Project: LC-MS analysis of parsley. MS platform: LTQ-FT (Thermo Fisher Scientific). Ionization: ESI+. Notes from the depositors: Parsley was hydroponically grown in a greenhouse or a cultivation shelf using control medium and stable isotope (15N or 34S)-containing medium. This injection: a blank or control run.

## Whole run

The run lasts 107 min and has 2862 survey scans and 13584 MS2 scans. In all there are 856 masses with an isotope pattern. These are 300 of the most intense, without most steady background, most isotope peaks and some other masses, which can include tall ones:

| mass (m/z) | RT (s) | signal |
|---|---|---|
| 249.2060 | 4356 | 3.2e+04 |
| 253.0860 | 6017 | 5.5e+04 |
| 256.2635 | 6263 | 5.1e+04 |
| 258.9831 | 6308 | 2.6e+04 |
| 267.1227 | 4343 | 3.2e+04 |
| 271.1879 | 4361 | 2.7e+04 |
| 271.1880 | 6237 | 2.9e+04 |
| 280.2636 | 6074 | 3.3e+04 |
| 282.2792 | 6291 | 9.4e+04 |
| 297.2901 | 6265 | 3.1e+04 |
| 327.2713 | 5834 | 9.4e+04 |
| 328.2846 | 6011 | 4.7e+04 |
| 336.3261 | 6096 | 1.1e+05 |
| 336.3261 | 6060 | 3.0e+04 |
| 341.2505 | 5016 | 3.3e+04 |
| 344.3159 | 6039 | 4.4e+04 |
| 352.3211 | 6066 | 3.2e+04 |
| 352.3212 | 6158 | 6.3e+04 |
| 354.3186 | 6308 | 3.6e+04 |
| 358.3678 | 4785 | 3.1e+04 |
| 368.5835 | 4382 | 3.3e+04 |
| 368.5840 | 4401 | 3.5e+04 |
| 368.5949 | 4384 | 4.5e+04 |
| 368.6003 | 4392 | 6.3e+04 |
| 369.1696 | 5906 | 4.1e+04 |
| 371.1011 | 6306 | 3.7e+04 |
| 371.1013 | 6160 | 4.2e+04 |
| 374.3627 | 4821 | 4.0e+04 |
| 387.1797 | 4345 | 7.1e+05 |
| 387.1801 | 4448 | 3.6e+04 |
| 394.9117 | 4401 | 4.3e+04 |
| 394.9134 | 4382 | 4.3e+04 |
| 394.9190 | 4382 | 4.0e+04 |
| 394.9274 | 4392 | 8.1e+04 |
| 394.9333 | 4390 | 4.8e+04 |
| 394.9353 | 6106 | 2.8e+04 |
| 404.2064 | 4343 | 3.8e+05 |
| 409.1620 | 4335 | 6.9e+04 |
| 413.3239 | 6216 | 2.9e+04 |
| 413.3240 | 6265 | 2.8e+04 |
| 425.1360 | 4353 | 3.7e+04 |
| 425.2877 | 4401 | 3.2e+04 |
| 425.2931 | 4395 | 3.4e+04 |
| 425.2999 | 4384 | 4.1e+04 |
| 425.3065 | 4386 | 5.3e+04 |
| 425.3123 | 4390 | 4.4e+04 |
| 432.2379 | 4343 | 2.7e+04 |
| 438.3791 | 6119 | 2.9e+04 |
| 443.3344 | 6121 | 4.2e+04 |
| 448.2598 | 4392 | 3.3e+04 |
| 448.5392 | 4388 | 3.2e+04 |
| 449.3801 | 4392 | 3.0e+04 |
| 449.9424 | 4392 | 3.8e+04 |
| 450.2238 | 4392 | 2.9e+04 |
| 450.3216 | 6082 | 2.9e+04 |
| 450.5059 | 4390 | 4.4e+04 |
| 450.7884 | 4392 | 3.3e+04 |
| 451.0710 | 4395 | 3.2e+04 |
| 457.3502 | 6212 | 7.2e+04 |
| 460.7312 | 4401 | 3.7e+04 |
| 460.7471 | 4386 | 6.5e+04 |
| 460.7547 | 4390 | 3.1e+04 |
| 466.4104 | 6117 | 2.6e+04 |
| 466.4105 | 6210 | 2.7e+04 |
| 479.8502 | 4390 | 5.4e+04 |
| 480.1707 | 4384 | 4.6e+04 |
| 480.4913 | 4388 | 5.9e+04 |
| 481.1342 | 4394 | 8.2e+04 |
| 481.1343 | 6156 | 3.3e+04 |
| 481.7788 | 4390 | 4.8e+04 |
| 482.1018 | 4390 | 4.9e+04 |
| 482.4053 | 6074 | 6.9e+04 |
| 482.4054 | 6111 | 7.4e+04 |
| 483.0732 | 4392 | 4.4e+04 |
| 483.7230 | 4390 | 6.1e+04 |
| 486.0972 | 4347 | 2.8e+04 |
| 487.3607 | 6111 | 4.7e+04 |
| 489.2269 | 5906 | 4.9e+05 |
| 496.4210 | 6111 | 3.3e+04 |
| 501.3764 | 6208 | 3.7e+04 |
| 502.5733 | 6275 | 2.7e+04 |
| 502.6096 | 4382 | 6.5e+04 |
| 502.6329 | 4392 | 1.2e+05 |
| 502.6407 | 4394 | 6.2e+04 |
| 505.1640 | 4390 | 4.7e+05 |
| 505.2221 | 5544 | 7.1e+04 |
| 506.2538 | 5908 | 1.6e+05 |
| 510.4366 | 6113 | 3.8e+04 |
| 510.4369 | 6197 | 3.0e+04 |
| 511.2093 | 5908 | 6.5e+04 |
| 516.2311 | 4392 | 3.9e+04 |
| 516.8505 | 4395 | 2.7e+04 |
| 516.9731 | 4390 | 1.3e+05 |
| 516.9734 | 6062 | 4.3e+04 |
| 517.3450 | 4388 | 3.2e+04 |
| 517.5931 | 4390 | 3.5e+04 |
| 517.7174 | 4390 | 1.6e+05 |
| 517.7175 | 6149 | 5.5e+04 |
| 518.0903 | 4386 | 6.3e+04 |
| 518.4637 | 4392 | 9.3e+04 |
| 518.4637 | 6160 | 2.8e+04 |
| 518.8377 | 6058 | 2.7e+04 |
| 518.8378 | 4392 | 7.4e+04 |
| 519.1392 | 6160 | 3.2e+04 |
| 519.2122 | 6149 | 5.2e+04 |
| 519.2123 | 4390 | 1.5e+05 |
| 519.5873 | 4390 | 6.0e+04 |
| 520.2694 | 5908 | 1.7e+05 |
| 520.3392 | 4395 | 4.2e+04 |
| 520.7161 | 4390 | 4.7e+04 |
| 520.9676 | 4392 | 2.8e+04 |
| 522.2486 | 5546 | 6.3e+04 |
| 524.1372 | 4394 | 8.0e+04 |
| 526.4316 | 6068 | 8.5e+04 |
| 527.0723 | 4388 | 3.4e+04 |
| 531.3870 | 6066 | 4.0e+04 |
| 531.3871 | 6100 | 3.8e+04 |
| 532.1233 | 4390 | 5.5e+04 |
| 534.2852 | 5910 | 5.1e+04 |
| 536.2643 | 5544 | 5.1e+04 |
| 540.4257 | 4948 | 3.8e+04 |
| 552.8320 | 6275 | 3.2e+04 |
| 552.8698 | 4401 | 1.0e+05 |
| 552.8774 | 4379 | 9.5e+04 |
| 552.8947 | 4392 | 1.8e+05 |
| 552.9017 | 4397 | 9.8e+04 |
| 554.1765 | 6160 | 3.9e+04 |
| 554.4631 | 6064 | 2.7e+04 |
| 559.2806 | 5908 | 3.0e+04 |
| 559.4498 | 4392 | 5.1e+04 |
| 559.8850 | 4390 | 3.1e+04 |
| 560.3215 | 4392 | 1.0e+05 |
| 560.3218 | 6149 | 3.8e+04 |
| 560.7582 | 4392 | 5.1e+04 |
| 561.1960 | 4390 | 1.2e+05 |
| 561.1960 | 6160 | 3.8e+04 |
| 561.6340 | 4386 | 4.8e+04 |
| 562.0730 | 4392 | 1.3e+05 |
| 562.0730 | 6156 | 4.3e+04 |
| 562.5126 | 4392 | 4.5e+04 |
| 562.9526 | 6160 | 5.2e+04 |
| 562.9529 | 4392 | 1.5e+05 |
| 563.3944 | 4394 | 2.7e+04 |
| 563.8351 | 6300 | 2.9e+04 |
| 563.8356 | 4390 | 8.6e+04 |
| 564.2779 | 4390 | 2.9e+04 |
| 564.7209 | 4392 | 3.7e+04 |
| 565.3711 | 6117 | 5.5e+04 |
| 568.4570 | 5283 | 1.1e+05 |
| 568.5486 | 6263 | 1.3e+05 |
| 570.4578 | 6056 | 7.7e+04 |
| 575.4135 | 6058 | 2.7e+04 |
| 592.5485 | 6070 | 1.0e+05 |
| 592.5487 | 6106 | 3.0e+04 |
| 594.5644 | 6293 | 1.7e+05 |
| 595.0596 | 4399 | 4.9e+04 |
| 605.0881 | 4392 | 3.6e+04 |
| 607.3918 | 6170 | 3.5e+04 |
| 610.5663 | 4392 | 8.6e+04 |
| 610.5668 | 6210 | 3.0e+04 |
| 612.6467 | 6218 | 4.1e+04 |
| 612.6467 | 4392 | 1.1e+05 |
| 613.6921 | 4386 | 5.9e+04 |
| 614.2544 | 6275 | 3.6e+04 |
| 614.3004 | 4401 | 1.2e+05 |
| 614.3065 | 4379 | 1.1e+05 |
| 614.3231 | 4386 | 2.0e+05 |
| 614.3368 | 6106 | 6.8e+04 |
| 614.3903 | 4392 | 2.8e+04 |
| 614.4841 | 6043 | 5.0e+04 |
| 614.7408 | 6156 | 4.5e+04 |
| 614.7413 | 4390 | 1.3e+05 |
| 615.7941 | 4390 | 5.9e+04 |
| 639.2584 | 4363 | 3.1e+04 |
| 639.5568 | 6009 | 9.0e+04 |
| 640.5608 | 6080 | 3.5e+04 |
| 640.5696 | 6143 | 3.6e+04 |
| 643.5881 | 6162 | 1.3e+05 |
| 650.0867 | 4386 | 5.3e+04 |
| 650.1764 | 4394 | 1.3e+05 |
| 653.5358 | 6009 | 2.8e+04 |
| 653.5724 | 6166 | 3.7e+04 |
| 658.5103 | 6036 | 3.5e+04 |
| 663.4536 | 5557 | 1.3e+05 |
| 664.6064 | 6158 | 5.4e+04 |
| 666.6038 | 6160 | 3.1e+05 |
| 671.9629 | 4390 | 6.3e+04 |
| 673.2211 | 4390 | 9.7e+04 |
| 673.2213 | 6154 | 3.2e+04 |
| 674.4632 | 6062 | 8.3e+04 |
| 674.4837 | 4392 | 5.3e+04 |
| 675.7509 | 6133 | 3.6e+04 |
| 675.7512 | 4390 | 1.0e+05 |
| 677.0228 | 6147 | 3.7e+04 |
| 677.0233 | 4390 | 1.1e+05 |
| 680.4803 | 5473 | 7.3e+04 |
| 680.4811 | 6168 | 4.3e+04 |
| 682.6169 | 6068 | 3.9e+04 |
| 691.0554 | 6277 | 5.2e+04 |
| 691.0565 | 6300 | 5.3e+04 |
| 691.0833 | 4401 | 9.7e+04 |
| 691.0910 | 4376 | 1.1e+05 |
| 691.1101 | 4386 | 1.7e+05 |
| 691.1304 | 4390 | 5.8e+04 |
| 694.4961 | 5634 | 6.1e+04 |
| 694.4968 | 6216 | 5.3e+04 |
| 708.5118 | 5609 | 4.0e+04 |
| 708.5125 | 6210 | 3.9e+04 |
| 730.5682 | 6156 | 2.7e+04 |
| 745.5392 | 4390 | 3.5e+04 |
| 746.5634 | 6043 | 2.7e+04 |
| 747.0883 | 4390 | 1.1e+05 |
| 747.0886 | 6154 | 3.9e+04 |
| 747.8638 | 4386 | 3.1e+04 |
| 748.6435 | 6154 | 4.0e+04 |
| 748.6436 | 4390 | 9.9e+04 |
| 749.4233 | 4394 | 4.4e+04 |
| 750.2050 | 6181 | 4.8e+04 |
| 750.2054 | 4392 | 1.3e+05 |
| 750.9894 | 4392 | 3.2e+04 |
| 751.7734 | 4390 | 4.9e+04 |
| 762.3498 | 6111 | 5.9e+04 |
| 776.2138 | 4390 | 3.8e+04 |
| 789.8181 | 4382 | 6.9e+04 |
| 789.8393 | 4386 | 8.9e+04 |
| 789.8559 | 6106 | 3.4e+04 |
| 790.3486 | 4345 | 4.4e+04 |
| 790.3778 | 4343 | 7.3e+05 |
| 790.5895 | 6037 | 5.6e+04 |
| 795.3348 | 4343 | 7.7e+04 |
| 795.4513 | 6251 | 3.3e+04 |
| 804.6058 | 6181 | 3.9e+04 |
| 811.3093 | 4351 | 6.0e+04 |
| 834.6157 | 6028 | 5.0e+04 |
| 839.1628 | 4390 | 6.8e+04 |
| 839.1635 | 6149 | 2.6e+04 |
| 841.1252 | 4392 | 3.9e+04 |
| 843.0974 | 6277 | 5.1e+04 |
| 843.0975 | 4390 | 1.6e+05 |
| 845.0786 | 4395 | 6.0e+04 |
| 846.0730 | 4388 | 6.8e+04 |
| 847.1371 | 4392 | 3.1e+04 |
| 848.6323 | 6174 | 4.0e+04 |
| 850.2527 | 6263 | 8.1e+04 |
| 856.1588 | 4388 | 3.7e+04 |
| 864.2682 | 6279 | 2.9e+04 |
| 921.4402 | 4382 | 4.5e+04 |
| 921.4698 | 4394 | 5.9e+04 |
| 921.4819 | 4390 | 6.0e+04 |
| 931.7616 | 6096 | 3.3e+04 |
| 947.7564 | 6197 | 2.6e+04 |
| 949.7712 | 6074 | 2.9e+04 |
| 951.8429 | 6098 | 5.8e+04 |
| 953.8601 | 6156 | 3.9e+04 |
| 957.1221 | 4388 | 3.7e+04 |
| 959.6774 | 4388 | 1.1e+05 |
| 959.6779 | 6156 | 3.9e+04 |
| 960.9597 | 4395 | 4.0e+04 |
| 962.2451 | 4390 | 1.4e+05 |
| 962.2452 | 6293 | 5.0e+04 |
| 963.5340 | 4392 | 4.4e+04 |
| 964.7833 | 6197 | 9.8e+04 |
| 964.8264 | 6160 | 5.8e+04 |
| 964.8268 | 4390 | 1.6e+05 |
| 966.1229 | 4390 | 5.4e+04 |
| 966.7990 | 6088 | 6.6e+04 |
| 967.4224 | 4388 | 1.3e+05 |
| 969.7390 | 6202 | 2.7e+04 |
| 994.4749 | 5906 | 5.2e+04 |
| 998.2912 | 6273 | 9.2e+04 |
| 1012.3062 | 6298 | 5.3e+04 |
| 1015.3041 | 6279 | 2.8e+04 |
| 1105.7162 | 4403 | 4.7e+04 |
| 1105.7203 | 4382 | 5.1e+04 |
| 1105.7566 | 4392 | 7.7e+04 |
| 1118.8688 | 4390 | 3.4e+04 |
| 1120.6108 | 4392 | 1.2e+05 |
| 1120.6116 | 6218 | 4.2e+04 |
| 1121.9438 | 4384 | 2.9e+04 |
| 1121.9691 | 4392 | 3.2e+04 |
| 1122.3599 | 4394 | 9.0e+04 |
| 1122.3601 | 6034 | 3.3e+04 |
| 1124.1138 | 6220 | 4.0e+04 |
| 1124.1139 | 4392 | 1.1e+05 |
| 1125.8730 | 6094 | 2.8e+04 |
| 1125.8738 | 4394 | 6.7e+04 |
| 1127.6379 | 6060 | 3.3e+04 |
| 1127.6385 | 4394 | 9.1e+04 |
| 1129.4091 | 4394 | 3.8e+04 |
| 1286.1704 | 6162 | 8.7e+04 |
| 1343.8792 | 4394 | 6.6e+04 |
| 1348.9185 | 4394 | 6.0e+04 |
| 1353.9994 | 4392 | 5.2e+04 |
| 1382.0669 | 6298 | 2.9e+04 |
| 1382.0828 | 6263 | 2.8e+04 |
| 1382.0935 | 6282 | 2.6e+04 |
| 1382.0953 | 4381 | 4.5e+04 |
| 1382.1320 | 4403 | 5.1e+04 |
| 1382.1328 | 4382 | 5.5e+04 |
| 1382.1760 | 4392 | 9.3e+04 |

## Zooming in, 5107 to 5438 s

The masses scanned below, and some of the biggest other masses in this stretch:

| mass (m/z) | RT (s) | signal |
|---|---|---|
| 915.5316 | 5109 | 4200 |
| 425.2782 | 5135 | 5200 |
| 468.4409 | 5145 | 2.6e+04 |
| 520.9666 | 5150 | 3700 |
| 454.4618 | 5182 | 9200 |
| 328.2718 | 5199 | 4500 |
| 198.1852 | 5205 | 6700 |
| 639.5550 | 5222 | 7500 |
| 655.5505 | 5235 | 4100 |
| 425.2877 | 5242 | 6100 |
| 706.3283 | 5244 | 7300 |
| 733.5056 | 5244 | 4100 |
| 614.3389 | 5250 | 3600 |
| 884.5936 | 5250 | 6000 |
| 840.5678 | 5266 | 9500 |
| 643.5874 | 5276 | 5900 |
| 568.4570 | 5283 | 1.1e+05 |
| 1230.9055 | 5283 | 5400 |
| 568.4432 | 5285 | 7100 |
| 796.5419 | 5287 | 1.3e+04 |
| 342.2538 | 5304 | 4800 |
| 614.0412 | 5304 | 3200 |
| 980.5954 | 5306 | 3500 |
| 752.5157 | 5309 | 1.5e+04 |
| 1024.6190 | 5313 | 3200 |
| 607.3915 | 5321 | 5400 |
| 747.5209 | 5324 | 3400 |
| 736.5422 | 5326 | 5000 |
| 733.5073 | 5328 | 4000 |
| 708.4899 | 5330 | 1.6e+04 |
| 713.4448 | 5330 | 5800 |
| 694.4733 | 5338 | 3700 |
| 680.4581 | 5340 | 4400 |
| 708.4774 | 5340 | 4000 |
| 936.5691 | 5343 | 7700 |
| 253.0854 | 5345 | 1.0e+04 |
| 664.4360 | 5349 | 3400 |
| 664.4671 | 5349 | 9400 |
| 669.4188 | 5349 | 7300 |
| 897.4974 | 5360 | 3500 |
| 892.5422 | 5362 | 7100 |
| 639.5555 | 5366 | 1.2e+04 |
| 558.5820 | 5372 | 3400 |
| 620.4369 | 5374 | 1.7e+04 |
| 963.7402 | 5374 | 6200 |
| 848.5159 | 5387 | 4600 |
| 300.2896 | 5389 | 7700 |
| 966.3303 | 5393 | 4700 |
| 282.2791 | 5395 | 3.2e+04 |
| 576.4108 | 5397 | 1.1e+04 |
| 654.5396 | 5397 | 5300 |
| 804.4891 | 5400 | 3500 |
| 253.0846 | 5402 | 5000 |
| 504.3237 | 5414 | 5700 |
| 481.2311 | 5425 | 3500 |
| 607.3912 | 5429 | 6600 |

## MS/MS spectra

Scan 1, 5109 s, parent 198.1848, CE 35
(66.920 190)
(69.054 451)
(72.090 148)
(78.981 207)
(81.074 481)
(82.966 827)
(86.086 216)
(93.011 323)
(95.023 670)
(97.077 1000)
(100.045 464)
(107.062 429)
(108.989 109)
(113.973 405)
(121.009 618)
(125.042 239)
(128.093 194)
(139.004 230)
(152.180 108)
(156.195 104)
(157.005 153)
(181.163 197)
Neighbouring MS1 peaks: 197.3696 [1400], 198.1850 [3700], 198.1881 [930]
Ion formula probably C12H24NO+. This scan alone may not settle the call. Some main peaks are unassigned, so the spectrum may be mixed.

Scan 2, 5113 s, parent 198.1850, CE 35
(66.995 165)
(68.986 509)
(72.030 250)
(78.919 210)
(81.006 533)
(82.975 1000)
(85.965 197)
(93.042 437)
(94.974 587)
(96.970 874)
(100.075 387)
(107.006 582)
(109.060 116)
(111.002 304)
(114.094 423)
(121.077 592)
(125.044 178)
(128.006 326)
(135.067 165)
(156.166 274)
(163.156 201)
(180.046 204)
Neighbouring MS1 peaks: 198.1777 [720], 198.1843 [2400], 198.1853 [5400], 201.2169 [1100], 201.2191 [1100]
Ion formula probably C12H24NO+. Some main peaks are unassigned, so the spectrum may be mixed.

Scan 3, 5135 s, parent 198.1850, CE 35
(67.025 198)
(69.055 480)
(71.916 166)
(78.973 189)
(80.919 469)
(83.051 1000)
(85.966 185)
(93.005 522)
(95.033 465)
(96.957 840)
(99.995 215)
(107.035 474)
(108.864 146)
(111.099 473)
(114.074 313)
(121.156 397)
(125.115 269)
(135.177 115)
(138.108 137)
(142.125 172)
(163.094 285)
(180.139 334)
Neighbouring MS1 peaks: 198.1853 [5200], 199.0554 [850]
Ion formula probably C12H24NO+. Some main peaks are unassigned, so the spectrum may be mixed.

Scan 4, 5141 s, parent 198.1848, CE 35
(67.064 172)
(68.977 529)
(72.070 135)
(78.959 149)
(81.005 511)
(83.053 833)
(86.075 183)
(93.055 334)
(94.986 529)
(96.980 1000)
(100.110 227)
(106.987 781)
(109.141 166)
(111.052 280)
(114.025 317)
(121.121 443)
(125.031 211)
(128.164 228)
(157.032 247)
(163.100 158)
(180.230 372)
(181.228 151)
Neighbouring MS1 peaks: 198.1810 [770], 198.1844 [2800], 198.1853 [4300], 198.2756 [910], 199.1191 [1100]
Ion formula probably C12H24NO+. Some main peaks are unassigned, so the spectrum may be mixed. The spectrum may be mixed.

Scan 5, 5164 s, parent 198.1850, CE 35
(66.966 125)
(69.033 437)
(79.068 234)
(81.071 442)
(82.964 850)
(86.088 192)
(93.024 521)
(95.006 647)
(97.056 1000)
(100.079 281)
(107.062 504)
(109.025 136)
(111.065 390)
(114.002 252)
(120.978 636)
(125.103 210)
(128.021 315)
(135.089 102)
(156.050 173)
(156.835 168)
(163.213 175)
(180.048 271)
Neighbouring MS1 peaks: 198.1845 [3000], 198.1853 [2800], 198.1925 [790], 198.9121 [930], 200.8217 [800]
Ion formula probably C12H24NO+. Some main peaks are unassigned, so the spectrum may be mixed. The spectrum may be mixed.

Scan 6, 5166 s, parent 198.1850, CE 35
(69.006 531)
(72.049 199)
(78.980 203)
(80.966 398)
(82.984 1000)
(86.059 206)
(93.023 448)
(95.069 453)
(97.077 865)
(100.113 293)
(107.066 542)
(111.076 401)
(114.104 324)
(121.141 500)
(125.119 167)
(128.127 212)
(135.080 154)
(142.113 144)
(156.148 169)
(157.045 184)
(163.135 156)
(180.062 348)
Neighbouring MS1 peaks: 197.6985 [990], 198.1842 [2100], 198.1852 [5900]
Ion formula probably C12H24NO+. Some main peaks are unassigned, so the spectrum may be mixed.

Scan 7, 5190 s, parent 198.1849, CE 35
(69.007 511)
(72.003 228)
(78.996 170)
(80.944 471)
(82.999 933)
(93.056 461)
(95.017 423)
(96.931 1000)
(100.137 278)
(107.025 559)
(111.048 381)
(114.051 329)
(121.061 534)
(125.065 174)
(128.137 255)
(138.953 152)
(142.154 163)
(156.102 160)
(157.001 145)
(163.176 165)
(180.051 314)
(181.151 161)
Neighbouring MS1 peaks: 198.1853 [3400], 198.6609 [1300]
Ion formula probably C12H24NO+. Some main peaks are unassigned, so the spectrum may be mixed.

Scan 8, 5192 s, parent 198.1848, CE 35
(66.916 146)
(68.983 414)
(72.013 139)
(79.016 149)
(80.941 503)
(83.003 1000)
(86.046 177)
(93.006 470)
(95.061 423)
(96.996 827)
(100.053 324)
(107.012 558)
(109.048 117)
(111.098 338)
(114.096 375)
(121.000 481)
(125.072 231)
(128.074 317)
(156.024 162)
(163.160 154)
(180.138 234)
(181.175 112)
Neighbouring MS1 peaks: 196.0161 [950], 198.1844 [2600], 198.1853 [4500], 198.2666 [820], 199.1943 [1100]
Ion formula probably C12H24NO+. Some main peaks are unassigned, so the spectrum may be mixed.

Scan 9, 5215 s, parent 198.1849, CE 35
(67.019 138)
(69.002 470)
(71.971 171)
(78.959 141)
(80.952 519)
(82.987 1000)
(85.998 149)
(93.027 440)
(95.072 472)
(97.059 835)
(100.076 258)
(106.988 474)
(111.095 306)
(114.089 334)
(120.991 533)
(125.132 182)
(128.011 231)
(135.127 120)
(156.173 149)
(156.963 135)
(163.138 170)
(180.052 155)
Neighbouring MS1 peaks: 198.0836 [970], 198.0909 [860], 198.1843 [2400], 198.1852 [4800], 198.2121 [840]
Ion formula probably C12H24NO+. Some main peaks are unassigned, so the spectrum may be mixed. The spectrum may be mixed.

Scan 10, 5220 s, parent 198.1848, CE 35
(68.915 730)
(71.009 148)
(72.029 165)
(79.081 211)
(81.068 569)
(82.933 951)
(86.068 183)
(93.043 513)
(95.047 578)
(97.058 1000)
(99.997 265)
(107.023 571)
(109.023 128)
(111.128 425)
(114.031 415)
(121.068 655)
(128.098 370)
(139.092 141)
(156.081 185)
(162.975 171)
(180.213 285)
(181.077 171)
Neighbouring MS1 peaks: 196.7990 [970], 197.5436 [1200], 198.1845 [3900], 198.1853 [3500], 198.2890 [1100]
Ion formula probably C12H24NO+. This scan alone may not settle the call. Some main peaks are unassigned, so the spectrum may be mixed. The spectrum may be mixed.

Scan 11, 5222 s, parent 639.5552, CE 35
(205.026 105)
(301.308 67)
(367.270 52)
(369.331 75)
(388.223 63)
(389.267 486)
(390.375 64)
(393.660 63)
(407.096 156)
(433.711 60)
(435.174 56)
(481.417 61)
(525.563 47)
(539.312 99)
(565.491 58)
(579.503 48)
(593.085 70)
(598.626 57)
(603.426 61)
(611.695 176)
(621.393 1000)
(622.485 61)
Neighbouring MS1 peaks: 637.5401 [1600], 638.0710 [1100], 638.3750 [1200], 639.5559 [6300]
Ion formula probably C39H75O6+. This scan alone may not settle the call. Some main peaks are unassigned, so the spectrum may be mixed.

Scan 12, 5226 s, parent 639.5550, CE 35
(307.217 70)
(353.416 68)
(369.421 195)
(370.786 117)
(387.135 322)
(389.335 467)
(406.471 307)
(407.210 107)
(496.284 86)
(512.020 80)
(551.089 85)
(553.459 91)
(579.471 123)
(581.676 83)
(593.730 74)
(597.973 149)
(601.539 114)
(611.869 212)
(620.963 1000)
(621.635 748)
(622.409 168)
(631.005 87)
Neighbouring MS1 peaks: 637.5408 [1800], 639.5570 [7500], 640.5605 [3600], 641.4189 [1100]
Ion formula probably C39H75O6+. This scan alone may not settle the call. Some main peaks are unassigned, so the spectrum may be mixed.

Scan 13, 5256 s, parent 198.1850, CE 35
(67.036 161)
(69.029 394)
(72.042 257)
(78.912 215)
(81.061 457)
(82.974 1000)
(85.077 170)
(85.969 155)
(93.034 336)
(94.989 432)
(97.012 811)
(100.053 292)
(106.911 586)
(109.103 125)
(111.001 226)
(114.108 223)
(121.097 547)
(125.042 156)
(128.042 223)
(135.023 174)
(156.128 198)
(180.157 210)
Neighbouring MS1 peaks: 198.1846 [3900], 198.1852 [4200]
Unknown.

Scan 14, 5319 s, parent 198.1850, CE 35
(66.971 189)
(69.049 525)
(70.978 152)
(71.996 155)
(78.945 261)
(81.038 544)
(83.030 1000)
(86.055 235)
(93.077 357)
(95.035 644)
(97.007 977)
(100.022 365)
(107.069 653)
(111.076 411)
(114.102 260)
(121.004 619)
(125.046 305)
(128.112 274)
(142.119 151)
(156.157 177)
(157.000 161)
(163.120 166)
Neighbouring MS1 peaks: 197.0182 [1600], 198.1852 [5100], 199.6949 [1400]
Ion formula probably C12H24NO+. Some main peaks are unassigned, so the spectrum may be mixed.

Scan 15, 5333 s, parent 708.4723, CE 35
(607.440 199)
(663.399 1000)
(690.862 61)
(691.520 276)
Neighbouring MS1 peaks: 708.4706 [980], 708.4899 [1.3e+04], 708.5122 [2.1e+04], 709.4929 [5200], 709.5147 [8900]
Formula candidates: C36H70NO10S+ 0.17. The spectrum may be mixed.

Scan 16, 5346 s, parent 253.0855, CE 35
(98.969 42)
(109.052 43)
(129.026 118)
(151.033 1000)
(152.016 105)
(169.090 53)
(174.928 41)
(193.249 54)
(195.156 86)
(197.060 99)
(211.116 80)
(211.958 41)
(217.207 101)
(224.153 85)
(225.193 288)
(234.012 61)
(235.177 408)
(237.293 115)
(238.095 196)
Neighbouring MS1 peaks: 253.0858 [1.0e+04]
Ion formula probably C16H13O3+. This ion alone may not settle the call. Some main peaks are unassigned, so the spectrum may be mixed.

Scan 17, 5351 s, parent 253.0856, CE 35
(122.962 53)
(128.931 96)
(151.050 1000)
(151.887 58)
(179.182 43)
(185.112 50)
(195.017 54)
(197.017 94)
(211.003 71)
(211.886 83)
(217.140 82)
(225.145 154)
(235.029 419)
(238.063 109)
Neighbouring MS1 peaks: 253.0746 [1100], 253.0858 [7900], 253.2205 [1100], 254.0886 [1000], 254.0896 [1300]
Ion formula probably C16H13O3+. This ion alone may not settle the call. Some main peaks are unassigned, so the spectrum may be mixed.

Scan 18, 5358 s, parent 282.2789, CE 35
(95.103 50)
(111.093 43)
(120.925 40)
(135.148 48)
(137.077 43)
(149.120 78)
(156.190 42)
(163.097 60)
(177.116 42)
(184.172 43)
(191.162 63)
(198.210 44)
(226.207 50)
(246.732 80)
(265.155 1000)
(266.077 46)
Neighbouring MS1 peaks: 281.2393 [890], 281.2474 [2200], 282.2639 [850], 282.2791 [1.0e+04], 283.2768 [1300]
Ion formula probably C18H36NO+. Some main peaks are unassigned, so the spectrum may be mixed.

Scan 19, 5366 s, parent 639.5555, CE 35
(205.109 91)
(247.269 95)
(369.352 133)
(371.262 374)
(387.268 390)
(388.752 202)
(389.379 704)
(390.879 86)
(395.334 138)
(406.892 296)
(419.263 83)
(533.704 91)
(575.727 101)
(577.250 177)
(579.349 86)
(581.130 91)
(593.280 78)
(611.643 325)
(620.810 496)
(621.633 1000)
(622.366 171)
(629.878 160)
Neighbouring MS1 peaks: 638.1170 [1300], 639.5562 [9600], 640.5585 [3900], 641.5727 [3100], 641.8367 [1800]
Ion formula probably C39H75O6+. Some main peaks are unassigned, so the spectrum may be mixed.

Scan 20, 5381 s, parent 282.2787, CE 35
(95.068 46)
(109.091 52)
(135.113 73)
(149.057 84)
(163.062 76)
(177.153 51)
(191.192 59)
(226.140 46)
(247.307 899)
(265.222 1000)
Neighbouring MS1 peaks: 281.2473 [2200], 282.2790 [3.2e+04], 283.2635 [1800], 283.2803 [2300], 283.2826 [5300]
Ion formula probably C18H36NO+. Some main peaks are unassigned, so the spectrum may be mixed.

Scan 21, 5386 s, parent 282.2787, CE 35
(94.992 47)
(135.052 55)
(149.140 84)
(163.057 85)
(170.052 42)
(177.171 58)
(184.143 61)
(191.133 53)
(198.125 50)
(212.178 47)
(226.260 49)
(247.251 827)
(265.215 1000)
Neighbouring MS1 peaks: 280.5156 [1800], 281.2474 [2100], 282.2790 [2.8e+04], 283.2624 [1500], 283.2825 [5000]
Ion formula probably C18H36NO+. Some main peaks are unassigned, so the spectrum may be mixed.

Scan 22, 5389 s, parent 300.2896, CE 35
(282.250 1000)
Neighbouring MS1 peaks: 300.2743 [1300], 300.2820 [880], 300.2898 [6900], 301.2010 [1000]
Ion formula probably C18H38NO2+. This scan alone may not settle the call. Some main peaks are unassigned, so the spectrum may be mixed.

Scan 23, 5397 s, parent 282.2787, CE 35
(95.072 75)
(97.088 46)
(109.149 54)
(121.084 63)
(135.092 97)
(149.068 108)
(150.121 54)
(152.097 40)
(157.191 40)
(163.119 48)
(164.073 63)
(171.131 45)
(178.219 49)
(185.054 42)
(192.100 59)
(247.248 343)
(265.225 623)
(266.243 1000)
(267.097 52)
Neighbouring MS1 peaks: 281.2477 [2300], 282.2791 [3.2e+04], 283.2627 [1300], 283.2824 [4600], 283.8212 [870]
Ion formula probably C18H36NO+. This ion alone may not settle the call. Some main peaks are unassigned, so the spectrum may be mixed.

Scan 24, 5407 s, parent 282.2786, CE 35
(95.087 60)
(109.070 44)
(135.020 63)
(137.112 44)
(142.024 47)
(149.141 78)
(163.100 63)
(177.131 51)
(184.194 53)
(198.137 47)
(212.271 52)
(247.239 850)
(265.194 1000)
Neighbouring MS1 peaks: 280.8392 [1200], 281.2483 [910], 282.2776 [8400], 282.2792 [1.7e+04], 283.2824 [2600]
Ion formula probably C18H36NO+. Some main peaks are unassigned, so the spectrum may be mixed.

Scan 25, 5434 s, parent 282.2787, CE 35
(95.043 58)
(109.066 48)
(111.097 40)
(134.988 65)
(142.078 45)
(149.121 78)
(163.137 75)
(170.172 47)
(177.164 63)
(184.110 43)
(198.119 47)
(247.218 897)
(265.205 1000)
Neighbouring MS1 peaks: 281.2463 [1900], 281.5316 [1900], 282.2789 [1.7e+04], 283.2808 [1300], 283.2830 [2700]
Ion formula probably C18H36NO+. This scan alone may not settle the call. Some main peaks are unassigned, so the spectrum may be mixed.

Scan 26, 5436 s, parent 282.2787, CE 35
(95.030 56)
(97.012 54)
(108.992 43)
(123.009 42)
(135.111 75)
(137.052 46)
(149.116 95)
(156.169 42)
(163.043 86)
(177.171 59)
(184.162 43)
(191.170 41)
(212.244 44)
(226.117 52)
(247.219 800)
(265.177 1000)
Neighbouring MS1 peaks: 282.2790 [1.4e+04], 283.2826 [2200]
Ion formula probably C18H36NO+. This scan alone may not settle the call. Some main peaks are unassigned, so the spectrum may be mixed.

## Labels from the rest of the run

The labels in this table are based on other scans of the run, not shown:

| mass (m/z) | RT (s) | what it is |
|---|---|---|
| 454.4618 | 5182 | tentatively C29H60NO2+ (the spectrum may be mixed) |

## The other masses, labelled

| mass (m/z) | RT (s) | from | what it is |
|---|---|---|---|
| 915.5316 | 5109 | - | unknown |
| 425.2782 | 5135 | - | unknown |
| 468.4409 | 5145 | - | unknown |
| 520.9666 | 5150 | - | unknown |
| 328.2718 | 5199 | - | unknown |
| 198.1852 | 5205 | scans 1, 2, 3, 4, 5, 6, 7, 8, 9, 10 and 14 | tentatively C12H24NO+ (the spectrum may be mixed) |
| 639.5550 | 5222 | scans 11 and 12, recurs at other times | tentatively C39H75O6+ (the spectrum may be mixed) (perhaps background, or a peak's tail) |
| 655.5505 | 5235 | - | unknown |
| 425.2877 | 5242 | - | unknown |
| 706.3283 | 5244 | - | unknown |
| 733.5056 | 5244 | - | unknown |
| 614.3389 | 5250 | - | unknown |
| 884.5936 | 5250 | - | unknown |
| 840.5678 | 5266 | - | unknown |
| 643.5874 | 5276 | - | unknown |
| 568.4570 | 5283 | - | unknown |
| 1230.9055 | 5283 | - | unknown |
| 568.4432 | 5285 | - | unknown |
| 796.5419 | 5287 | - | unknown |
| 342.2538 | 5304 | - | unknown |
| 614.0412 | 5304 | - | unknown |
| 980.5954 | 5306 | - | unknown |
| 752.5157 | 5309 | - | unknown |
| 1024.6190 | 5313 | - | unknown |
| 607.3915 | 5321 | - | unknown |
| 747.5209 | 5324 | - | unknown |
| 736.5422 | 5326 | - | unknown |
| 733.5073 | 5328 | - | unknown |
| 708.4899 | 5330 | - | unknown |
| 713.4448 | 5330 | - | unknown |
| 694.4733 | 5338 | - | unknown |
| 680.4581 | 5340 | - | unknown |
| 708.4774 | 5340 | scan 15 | unknown |
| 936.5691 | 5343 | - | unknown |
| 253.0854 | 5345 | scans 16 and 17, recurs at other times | tentatively C16H13O3+ (the spectrum may be mixed) (perhaps background, or a peak's tail) |
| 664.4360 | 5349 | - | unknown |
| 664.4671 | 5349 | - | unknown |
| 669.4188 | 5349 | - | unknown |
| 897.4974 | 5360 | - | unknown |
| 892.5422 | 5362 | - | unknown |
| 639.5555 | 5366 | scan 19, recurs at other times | tentatively C39H75O6+ (the spectrum may be mixed) (perhaps background, or a peak's tail) |
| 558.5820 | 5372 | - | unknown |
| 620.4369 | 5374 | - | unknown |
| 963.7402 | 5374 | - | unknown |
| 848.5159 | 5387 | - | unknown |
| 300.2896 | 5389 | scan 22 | tentatively C18H38NO2+ (the spectrum may be mixed) |
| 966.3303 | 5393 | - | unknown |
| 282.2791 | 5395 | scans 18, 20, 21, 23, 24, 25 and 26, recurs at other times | tentatively C18H36NO+ (the spectrum may be mixed) (perhaps background, or a peak's tail) |
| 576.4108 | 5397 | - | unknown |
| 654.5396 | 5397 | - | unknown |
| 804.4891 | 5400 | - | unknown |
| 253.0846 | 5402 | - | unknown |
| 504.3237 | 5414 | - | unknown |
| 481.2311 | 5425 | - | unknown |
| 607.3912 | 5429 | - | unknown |